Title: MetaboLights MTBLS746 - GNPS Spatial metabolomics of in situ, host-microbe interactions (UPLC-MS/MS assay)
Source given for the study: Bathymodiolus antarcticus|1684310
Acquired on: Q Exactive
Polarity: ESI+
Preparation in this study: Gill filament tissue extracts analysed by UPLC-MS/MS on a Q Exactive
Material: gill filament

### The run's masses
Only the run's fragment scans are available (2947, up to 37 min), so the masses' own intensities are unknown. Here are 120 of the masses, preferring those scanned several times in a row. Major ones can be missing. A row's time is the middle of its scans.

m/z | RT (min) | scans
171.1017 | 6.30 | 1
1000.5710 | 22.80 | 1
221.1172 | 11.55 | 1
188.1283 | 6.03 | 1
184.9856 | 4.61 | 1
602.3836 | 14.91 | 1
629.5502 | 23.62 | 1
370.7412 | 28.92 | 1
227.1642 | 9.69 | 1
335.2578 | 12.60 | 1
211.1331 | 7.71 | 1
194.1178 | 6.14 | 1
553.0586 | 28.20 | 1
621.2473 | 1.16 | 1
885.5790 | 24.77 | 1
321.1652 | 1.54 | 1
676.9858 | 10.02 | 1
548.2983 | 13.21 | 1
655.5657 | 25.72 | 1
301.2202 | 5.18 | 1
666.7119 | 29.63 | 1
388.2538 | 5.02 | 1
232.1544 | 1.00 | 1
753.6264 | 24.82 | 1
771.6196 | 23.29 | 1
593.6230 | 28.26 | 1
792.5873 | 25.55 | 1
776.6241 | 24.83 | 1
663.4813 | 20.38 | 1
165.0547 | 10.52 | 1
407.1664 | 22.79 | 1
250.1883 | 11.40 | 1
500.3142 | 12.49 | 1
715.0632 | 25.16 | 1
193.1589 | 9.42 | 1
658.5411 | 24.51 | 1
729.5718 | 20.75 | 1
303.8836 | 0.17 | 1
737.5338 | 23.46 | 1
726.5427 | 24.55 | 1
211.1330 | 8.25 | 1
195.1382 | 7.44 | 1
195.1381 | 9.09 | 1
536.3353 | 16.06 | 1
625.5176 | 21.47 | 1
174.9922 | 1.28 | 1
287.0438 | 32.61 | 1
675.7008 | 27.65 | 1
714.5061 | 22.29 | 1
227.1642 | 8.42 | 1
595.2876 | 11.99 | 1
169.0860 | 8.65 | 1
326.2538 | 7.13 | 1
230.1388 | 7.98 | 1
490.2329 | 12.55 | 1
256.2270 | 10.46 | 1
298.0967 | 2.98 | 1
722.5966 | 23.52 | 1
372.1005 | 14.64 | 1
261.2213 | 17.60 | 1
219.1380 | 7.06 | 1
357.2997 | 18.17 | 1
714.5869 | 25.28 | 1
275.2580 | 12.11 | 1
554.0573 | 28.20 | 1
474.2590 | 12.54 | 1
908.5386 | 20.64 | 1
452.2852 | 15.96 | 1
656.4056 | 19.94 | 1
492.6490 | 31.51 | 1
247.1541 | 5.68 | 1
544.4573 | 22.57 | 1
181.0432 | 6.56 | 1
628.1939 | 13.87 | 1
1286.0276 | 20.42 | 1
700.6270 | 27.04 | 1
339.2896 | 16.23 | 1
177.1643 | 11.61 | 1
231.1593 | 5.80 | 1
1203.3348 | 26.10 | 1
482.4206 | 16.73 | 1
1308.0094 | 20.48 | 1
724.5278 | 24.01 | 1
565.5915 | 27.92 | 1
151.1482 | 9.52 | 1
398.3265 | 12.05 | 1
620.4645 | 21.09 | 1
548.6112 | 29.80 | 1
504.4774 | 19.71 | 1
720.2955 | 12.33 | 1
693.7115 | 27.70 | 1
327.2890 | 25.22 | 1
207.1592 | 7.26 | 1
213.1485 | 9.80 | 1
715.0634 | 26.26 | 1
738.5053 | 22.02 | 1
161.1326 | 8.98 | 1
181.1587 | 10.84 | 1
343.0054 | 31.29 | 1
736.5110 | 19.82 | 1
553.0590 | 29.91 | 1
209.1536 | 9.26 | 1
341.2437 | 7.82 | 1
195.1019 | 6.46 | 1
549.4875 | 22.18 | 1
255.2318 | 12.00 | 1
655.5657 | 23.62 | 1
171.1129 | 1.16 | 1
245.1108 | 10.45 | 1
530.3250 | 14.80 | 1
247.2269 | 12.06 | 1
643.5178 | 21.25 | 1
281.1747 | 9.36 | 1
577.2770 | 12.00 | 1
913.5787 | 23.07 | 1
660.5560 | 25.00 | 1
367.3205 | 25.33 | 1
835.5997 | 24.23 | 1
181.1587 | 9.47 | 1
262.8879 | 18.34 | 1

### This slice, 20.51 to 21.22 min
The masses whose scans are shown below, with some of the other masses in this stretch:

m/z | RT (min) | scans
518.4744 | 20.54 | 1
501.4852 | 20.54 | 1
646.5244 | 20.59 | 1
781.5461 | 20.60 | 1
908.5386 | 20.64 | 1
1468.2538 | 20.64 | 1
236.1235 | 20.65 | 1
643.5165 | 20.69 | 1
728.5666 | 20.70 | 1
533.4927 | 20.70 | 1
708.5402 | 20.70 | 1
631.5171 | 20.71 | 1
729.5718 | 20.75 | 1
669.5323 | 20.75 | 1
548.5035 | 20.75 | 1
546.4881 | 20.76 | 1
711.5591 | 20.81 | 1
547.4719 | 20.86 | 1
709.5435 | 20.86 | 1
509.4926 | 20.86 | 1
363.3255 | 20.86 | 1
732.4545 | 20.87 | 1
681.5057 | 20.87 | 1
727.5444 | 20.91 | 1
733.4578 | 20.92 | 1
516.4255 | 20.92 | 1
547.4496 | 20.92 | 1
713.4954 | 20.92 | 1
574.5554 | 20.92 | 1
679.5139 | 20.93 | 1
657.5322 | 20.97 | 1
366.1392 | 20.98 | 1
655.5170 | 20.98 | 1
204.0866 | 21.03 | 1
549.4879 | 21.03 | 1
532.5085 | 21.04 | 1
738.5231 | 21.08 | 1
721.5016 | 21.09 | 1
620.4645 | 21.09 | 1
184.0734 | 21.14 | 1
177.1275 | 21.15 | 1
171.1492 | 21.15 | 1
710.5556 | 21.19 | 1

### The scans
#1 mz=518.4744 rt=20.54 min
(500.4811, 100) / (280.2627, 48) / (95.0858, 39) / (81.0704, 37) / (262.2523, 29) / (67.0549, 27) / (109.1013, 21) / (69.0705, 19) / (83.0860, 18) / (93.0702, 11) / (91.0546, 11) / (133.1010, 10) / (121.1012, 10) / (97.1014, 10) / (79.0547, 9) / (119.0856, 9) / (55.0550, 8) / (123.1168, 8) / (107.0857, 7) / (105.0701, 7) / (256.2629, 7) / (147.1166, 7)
Fragments with one fitting formula: 133.1010 C10H13+, 123.1168 C9H15+, 121.1012 C9H13+, 119.0856 C9H11+, 109.1013 C8H13+, 107.0857 C8H11+, 105.0701 C8H9+, 97.1014 C7H13+, 95.0858 C7H11+, 93.0702 C7H9+, 91.0546 C7H7+, 83.0860 C6H11+, 81.0704 C6H9+, 79.0547 C6H7+, 69.0705 C5H9+, 67.0549 C5H7+, 55.0550 C4H7+.

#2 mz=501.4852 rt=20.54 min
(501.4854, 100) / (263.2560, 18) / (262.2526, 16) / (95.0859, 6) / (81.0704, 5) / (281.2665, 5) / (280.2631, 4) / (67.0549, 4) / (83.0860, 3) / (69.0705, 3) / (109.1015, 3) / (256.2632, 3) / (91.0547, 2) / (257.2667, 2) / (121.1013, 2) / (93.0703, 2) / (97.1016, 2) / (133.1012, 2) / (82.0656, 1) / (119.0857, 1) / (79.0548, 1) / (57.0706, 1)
Tentative composition C34H62NO+. What was isolated is the M+1 isotope of that ion.

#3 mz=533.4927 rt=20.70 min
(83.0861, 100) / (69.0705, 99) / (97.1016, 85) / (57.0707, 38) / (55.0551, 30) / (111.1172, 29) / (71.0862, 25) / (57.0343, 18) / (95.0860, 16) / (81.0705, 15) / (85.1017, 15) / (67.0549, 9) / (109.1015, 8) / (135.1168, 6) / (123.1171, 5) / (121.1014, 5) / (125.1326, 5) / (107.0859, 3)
Formula C35H64O3 ([M+H]+), rings plus double bonds: 4. No structure assigned.
Assigned peaks: 55.0551: C4H7+; 57.0343: C3H5O+; 57.0707: C4H9+; 67.0549: C5H7+; 69.0705: C5H9+; 71.0862: C5H11+; 81.0705: C6H9+; 83.0861: C6H11+; 85.1017: C6H13+; 95.0860: C7H11+; 97.1016: C7H13+; 109.1015: C8H13+; 111.1172: C8H15+; 121.1014: C9H13+; 123.1171: C9H15+; 125.1326: C9H17+; 135.1168: C10H15+

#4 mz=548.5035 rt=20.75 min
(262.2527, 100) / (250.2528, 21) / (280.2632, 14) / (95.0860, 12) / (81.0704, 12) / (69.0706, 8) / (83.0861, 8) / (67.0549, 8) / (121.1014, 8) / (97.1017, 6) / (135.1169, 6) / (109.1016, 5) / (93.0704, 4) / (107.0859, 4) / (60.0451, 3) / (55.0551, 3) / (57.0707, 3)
Ion C35H66NO3+, likely [M+H]+ of C35H65NO3; structure open. Class: Fatty Acyls.
Assigned peaks: 67.0549: C5H7+; 69.0706: C5H9+; 81.0704: C6H9+; 83.0861: C6H11+; 95.0860: C7H11+; 97.1017: C7H13+; 109.1016: C8H13+; 121.1014: C9H13+; 135.1169: C10H15+; 250.2528: C17H32N+; 262.2527: C18H32N+; 280.2632: C18H34NO+

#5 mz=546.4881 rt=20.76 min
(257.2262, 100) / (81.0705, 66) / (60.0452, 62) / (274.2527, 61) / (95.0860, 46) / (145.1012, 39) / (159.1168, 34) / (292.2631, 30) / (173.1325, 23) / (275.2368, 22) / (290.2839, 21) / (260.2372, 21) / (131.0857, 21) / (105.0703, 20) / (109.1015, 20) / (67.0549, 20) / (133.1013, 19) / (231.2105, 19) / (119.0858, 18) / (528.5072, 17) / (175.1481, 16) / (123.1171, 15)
Composition C35H64NO3+; not identified further.
Assigned peaks: 60.0452: C2H6NO+; 67.0549: C5H7+; 81.0705: C6H9+; 95.0860: C7H11+; 105.0703: C8H9+; 109.1015: C8H13+; 119.0858: C9H11+; 123.1171: C9H15+; 131.0857: C10H11+; 133.1013: C10H13+; 145.1012: C11H13+; 159.1168: C12H15+; 173.1325: C13H17+; 175.1481: C13H19+; 231.2105: C17H27+; 257.2262: C19H29+; 260.2372: C18H30N+; 274.2527: C19H32N+; 275.2368: C19H31O+

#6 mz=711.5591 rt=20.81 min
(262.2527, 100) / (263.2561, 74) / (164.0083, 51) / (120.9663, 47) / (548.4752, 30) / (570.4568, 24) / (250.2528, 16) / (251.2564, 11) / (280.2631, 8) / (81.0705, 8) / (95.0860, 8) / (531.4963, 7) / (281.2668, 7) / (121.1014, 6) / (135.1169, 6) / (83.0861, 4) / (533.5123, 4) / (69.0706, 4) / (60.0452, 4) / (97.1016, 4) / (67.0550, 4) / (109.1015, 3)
Fragments with one fitting formula: 135.1169 C10H15+, 121.1014 C9H13+, 95.0860 C7H11+, 81.0705 C6H9+.

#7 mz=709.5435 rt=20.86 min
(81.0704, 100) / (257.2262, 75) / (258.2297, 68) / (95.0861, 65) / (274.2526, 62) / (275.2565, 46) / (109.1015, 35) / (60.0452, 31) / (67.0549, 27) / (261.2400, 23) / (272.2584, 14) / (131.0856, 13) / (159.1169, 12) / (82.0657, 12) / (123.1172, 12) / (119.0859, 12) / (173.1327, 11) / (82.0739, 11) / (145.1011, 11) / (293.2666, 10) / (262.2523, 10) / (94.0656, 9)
Fragments with one fitting formula: 173.1327 C13H17+, 159.1169 C12H15+, 145.1011 C11H13+, 131.0856 C10H11+, 123.1172 C9H15+, 119.0859 C9H11+, 109.1015 C8H13+, 95.0861 C7H11+, 94.0656 C6H8N+, 82.0657 C5H8N+, 81.0704 C6H9+, 67.0549 C5H7+, 60.0452 C2H6NO+.

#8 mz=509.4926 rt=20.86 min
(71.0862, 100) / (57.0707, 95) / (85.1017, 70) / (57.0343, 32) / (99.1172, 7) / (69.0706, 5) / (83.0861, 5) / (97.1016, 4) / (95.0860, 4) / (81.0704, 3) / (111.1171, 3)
Tentative composition C33H65O3+.
Assigned peaks: 57.0343: C3H5O+; 57.0707: C4H9+; 69.0706: C5H9+; 71.0862: C5H11+; 83.0861: C6H11+; 85.1017: C6H13+; 95.0860: C7H11+; 97.1016: C7H13+; 99.1172: C7H15+

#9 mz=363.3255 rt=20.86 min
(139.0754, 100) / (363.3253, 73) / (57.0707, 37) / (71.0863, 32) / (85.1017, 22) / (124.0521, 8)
Tentatively 4-hexadecyl-1,2-dimethoxybenzene, CCCCCCCCCCCCCCCCc1ccc(OC)c(OC)c1 or a related isomer (C24H42O2, [M+H]+).
Assigned peaks: 57.0707: C4H9+; 71.0863: C5H11+; 85.1017: C6H13+; 139.0754: C8H11O2+; 363.3253: C24H43O2+ precursor

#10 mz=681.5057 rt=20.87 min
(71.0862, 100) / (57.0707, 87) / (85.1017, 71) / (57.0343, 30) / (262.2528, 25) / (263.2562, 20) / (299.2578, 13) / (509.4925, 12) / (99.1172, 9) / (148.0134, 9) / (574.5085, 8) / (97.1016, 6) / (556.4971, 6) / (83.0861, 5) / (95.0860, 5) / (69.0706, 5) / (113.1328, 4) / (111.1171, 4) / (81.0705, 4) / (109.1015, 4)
Ion C36H74O9P+, likely [M+H]+ of C36H73O9P; structure open. Class: Glycerophospholipids.
Assigned peaks: 57.0343: C3H5O+; 57.0707: C4H9+; 69.0706: C5H9+; 71.0862: C5H11+; 83.0861: C6H11+; 85.1017: C6H13+; 95.0860: C7H11+; 97.1016: C7H13+; 99.1172: C7H15+; 299.2578: C18H35O3+; 509.4925: C33H65O3+

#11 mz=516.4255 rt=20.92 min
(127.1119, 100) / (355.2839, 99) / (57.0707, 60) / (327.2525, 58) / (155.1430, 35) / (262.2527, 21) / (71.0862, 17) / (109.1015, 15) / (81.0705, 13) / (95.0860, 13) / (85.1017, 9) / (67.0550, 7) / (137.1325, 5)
Ion C29H58NO6+, likely [M+NH4]+ of C29H54O6; structure open. Class: Glycerolipids.
Assigned peaks: 57.0707: C4H9+; 67.0550: C5H7+; 71.0862: C5H11+; 81.0705: C6H9+; 85.1017: C6H13+; 95.0860: C7H11+; 109.1015: C8H13+; 127.1119: C8H15O+; 137.1325: C10H17+; 155.1430: C10H19O+

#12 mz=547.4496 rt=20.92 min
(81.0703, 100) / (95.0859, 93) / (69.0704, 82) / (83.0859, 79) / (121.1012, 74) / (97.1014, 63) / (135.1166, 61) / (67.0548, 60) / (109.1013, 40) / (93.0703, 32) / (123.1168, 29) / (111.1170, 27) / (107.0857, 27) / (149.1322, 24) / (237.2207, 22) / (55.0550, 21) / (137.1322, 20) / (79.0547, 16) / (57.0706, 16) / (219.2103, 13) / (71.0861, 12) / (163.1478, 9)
Tentative composition C33H64KO3+. Another ion of the same compound would help confirm this.
Assigned peaks: 55.0550: C4H7+; 57.0706: C4H9+; 67.0548: C5H7+; 69.0704: C5H9+; 71.0861: C5H11+; 79.0547: C6H7+; 81.0703: C6H9+; 83.0859: C6H11+; 93.0703: C7H9+; 95.0859: C7H11+; 97.1014: C7H13+; 107.0857: C8H11+; 109.1013: C8H13+; 111.1170: C8H15+; 121.1012: C9H13+; 123.1168: C9H15+; 135.1166: C10H15+; 137.1322: C10H17+; 149.1322: C11H17+; 163.1478: C12H19+

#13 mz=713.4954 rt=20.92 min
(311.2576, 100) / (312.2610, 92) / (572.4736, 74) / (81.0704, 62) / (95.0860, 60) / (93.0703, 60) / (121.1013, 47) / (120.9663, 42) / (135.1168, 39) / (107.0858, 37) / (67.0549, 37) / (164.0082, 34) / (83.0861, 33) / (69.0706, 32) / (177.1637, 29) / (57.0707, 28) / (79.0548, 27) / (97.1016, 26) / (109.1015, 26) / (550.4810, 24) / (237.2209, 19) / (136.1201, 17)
Fragments with one fitting formula: 135.1168 C10H15+, 121.1013 C9H13+, 109.1015 C8H13+, 107.0858 C8H11+, 97.1016 C7H13+, 95.0860 C7H11+, 93.0703 C7H9+, 83.0861 C6H11+, 81.0704 C6H9+, 79.0548 C6H7+, 69.0706 C5H9+, 67.0549 C5H7+, 57.0707 C4H9+.

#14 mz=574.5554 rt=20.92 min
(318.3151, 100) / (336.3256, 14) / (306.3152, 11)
Composition C38H72NO2+; not identified further.

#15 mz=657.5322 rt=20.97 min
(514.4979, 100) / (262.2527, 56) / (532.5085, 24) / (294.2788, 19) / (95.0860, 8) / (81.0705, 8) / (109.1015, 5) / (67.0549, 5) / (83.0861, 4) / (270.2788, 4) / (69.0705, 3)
Tentative composition C37H74N2O5P+.

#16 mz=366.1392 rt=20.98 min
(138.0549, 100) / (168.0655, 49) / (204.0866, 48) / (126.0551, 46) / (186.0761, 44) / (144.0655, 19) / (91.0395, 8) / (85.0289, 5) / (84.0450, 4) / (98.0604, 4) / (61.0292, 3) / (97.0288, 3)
Ion C14H24NO10+, likely [M+H-H2O]+ of C14H25NO11; structure open. Class: Organooxygen compounds.
Assigned peaks: 84.0450: C4H6NO+; 85.0289: C4H5O2+; 91.0395: C3H7O3+; 126.0551: C6H8NO2+; 138.0549: C7H8NO2+; 144.0655: C6H10NO3+; 168.0655: C8H10NO3+; 186.0761: C8H12NO4+; 204.0866: C8H14NO5+
Ranked candidates for C14H25NO11 [M+H-H2O]+: Glycan Lacto-N-biose, CC(=O)NC1C(O)OC(CO)C(O)C1OC1OC(CO)C(O)C(O)C1O: 6%; Gal.beta.1-4GlcNAc, CC(=O)NC1C(O)OC(CO)C(OC2OC(CO)C(O)C(O)C2O)C1O: 4%; something else: 90%

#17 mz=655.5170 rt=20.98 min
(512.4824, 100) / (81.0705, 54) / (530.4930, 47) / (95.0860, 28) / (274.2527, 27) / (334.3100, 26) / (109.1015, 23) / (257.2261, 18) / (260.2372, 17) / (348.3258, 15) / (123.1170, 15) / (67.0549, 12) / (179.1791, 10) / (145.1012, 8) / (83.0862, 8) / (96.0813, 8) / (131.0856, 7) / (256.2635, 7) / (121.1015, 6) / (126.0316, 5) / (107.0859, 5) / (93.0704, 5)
Fragments with one fitting formula: 145.1012 C11H13+, 131.0856 C10H11+, 123.1170 C9H15+, 121.1015 C9H13+, 109.1015 C8H13+, 96.0813 C6H10N+, 95.0860 C7H11+, 83.0862 C6H11+, 81.0705 C6H9+, 67.0549 C5H7+.

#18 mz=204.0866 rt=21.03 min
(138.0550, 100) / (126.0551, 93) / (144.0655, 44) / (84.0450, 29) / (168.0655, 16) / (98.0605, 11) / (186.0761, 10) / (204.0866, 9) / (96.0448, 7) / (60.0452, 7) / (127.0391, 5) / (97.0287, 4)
Composition C8H14NO5+; not identified further. Class: Organooxygen compounds.
Assigned peaks: 60.0452: C2H6NO+; 84.0450: C4H6NO+; 96.0448: C5H6NO+; 98.0605: C5H8NO+; 126.0551: C6H8NO2+; 127.0391: C6H7O3+; 138.0550: C7H8NO2+; 144.0655: C6H10NO3+; 168.0655: C8H10NO3+; 186.0761: C8H12NO4+; 204.0866: C8H14NO5+ precursor

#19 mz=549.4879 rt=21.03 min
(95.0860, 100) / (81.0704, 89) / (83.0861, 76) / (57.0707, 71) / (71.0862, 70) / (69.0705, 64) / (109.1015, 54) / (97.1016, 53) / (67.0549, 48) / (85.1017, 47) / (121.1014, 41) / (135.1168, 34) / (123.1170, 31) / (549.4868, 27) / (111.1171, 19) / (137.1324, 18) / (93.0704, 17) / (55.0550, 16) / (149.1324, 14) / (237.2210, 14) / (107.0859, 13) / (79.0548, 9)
Composition C35H65O4+; not identified further. Class: Glycerolipids.
Assigned peaks: 55.0550: C4H7+; 57.0707: C4H9+; 67.0549: C5H7+; 69.0705: C5H9+; 71.0862: C5H11+; 79.0548: C6H7+; 81.0704: C6H9+; 83.0861: C6H11+; 85.1017: C6H13+; 93.0704: C7H9+; 95.0860: C7H11+; 97.1016: C7H13+; 107.0859: C8H11+; 109.1015: C8H13+; 111.1171: C8H15+; 121.1014: C9H13+; 123.1170: C9H15+; 135.1168: C10H15+; 137.1324: C10H17+; 149.1324: C11H17+; 549.4868: C35H65O4+ precursor

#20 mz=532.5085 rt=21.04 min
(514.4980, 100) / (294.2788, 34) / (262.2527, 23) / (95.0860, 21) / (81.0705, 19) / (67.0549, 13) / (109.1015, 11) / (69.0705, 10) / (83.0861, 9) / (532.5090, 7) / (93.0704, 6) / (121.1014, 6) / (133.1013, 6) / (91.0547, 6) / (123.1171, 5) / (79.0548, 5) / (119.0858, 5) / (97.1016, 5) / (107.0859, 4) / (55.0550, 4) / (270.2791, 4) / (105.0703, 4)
Tentatively the lipid Cer 35:2;O2 (C35H67NO3, [M+H-H2O]+).
Assigned peaks: 55.0550: C4H7+; 67.0549: C5H7+; 69.0705: C5H9+; 79.0548: C6H7+; 81.0705: C6H9+; 83.0861: C6H11+; 91.0547: C7H7+; 93.0704: C7H9+; 95.0860: C7H11+; 97.1016: C7H13+; 107.0859: C8H11+; 109.1015: C8H13+; 119.0858: C9H11+; 121.1014: C9H13+; 123.1171: C9H15+; 133.1013: C10H13+; 270.2791: C17H36NO+; 514.4980: C35H64NO+; 532.5090: C35H66NO2+ precursor

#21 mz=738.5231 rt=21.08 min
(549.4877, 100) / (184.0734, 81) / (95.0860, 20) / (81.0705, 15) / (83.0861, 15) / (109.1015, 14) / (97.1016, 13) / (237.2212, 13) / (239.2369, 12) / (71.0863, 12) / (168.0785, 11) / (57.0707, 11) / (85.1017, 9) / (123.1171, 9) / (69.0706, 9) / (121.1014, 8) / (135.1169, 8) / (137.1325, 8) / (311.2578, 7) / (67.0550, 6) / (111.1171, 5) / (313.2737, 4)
Fragments with one fitting formula: 137.1325 C10H17+, 135.1169 C10H15+, 123.1171 C9H15+, 121.1014 C9H13+, 109.1015 C8H13+, 97.1016 C7H13+, 95.0860 C7H11+, 85.1017 C6H13+, 83.0861 C6H11+, 81.0705 C6H9+, 71.0863 C5H11+, 69.0706 C5H9+, 67.0550 C5H7+.

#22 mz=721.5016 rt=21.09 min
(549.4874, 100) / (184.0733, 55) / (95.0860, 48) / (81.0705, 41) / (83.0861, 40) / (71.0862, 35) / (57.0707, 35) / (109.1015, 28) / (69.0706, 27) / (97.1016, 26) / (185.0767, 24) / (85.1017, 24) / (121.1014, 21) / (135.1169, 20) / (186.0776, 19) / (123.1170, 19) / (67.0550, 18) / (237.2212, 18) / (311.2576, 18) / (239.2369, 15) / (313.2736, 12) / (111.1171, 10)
Fragments with one fitting formula: 135.1169 C10H15+, 123.1170 C9H15+, 121.1014 C9H13+, 111.1171 C8H15+, 109.1015 C8H13+, 97.1016 C7H13+, 95.0860 C7H11+, 85.1017 C6H13+, 83.0861 C6H11+, 81.0705 C6H9+, 71.0862 C5H11+, 69.0706 C5H9+, 67.0550 C5H7+, 57.0707 C4H9+.

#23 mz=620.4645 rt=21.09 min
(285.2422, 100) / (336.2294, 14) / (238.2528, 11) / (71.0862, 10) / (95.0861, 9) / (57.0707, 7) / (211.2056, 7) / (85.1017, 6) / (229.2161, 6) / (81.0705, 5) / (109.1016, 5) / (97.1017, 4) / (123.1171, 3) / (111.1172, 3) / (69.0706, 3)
Probably PE O-28:1, C33H66NO7P, as [M+H]+.
Assigned peaks: 57.0707: C4H9+; 71.0862: C5H11+; 81.0705: C6H9+; 85.1017: C6H13+; 95.0861: C7H11+; 109.1016: C8H13+; 211.2056: C14H27O+; 229.2161: C14H29O2+; 238.2528: C16H32N+; 285.2422: C17H33O3+; 336.2294: C20H32O4+•

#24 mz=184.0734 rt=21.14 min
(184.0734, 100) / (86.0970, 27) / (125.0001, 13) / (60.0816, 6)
Composition C5H15NO4P+; not identified further.
Assigned peaks: 60.0816: C3H10N+; 86.0970: C5H12N+; 125.0001: C2H6O4P+; 184.0734: C5H15NO4P+ precursor
Ranked candidates for C5H14NO4P [M]+: Phosphocholine, C[N+](C)(C)CCOP(=O)([O-])O: 49%; something else: 51%

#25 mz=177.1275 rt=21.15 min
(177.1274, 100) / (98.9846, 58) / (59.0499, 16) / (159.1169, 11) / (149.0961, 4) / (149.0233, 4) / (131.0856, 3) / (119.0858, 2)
Composition C12H17O+; not identified further.

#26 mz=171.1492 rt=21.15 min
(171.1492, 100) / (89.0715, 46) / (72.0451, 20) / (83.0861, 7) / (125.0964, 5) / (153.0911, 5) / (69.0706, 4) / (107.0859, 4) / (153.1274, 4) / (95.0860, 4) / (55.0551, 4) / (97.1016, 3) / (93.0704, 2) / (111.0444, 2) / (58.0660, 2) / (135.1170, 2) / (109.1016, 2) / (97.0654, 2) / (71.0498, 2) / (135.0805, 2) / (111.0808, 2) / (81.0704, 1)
Tentatively 3-Cyclohexyl-1,1-dimethylurea, CN(C)C(=O)NC1CCCCC1 or a related isomer (C9H18N2O, [M+H]+).
Assigned peaks: 55.0551: C4H7+; 58.0660: C3H8N+; 69.0706: C5H9+; 72.0451: C3H6NO+; 83.0861: C6H11+; 89.0715: C3H9N2O+; 93.0704: C7H9+; 95.0860: C7H11+; 97.0654: C6H9O+; 97.1016: C7H13+; 107.0859: C8H11+; 109.1016: C8H13+; 125.0964: C8H13O+; 171.1492: C9H19N2O+ precursor
Ranked candidates for C9H18N2O [M+H]+: 3-Cyclohexyl-1,1-dimethylurea, CN(C)C(=O)NC1CCCCC1: 31%; something else: 69%

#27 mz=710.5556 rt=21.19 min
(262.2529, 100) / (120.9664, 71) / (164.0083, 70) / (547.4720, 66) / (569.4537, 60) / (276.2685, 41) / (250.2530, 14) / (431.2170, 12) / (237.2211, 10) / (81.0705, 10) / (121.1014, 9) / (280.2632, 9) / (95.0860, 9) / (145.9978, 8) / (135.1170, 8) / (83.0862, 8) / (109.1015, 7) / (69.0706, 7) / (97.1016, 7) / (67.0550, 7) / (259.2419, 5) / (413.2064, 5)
Probably HexCer 35:3;O2, C41H75NO8, as [M+H]+.
Assigned peaks: 67.0550: C5H7+; 69.0706: C5H9+; 81.0705: C6H9+; 83.0862: C6H11+; 95.0860: C7H11+; 97.1016: C7H13+; 109.1015: C8H13+; 121.1014: C9H13+; 135.1170: C10H15+; 237.2211: C16H29O+; 250.2530: C17H32N+; 259.2419: C19H31+; 262.2529: C18H32N+; 276.2685: C19H34N+; 280.2632: C18H34NO+; 547.4720: C35H63O4+

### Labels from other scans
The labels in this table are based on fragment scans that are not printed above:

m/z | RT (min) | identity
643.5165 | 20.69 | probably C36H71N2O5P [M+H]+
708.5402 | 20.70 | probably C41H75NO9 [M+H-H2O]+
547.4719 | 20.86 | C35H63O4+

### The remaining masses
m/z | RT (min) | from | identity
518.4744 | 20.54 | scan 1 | unknown
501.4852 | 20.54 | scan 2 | perhaps an isotope peak of C34H62NO+
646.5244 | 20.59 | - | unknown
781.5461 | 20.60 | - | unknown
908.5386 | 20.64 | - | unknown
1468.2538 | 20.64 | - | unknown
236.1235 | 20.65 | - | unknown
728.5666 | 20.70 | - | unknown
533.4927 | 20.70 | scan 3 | probably C35H64O3 [M+H]+
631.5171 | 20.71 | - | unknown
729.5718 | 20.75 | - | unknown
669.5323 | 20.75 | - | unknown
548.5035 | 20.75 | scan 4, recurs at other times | probably C35H65NO3 [M+H]+ (perhaps background, or a peak's tail)
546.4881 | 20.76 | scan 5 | C35H64NO3+
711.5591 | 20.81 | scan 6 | unknown
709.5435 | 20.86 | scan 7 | unknown
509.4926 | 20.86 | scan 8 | tentatively C33H65O3+
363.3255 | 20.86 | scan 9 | tentatively 4-hexadecyl-1,2-dimethoxybenzene or an isomer, C24H42O2 [M+H]+
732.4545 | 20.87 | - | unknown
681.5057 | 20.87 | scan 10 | probably C36H73O9P [M+H]+
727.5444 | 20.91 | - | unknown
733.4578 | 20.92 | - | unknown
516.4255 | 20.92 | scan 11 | probably C29H54O6 [M+NH4]+
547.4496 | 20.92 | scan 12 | tentatively C33H64KO3+
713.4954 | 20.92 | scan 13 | unknown
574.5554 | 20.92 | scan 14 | probably C38H72NO2+
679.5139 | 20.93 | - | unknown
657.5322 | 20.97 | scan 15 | tentatively C37H74N2O5P+
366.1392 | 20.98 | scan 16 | probably C14H25NO11 [M+H-H2O]+
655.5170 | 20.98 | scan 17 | unknown
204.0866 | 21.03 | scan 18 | C8H14NO5+
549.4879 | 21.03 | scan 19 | C35H65O4+
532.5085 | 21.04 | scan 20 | tentatively Cer 35:2;O2, C35H67NO3 [M+H-H2O]+
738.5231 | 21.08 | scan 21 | unknown
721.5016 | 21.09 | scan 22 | unknown
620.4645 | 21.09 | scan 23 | likely PE O-28:1, C33H66NO7P [M+H]+
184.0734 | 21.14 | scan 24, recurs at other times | C5H15NO4P+ (perhaps background, or a peak's tail)
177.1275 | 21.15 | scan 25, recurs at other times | probably C12H17O+ (perhaps background, or a peak's tail)
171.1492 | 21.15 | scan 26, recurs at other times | tentatively 3-Cyclohexyl-1,1-dimethylurea or an isomer, C9H18N2O [M+H]+ (perhaps background, or a peak's tail)
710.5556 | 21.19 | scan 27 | likely HexCer 35:3;O2, C41H75NO8 [M+H]+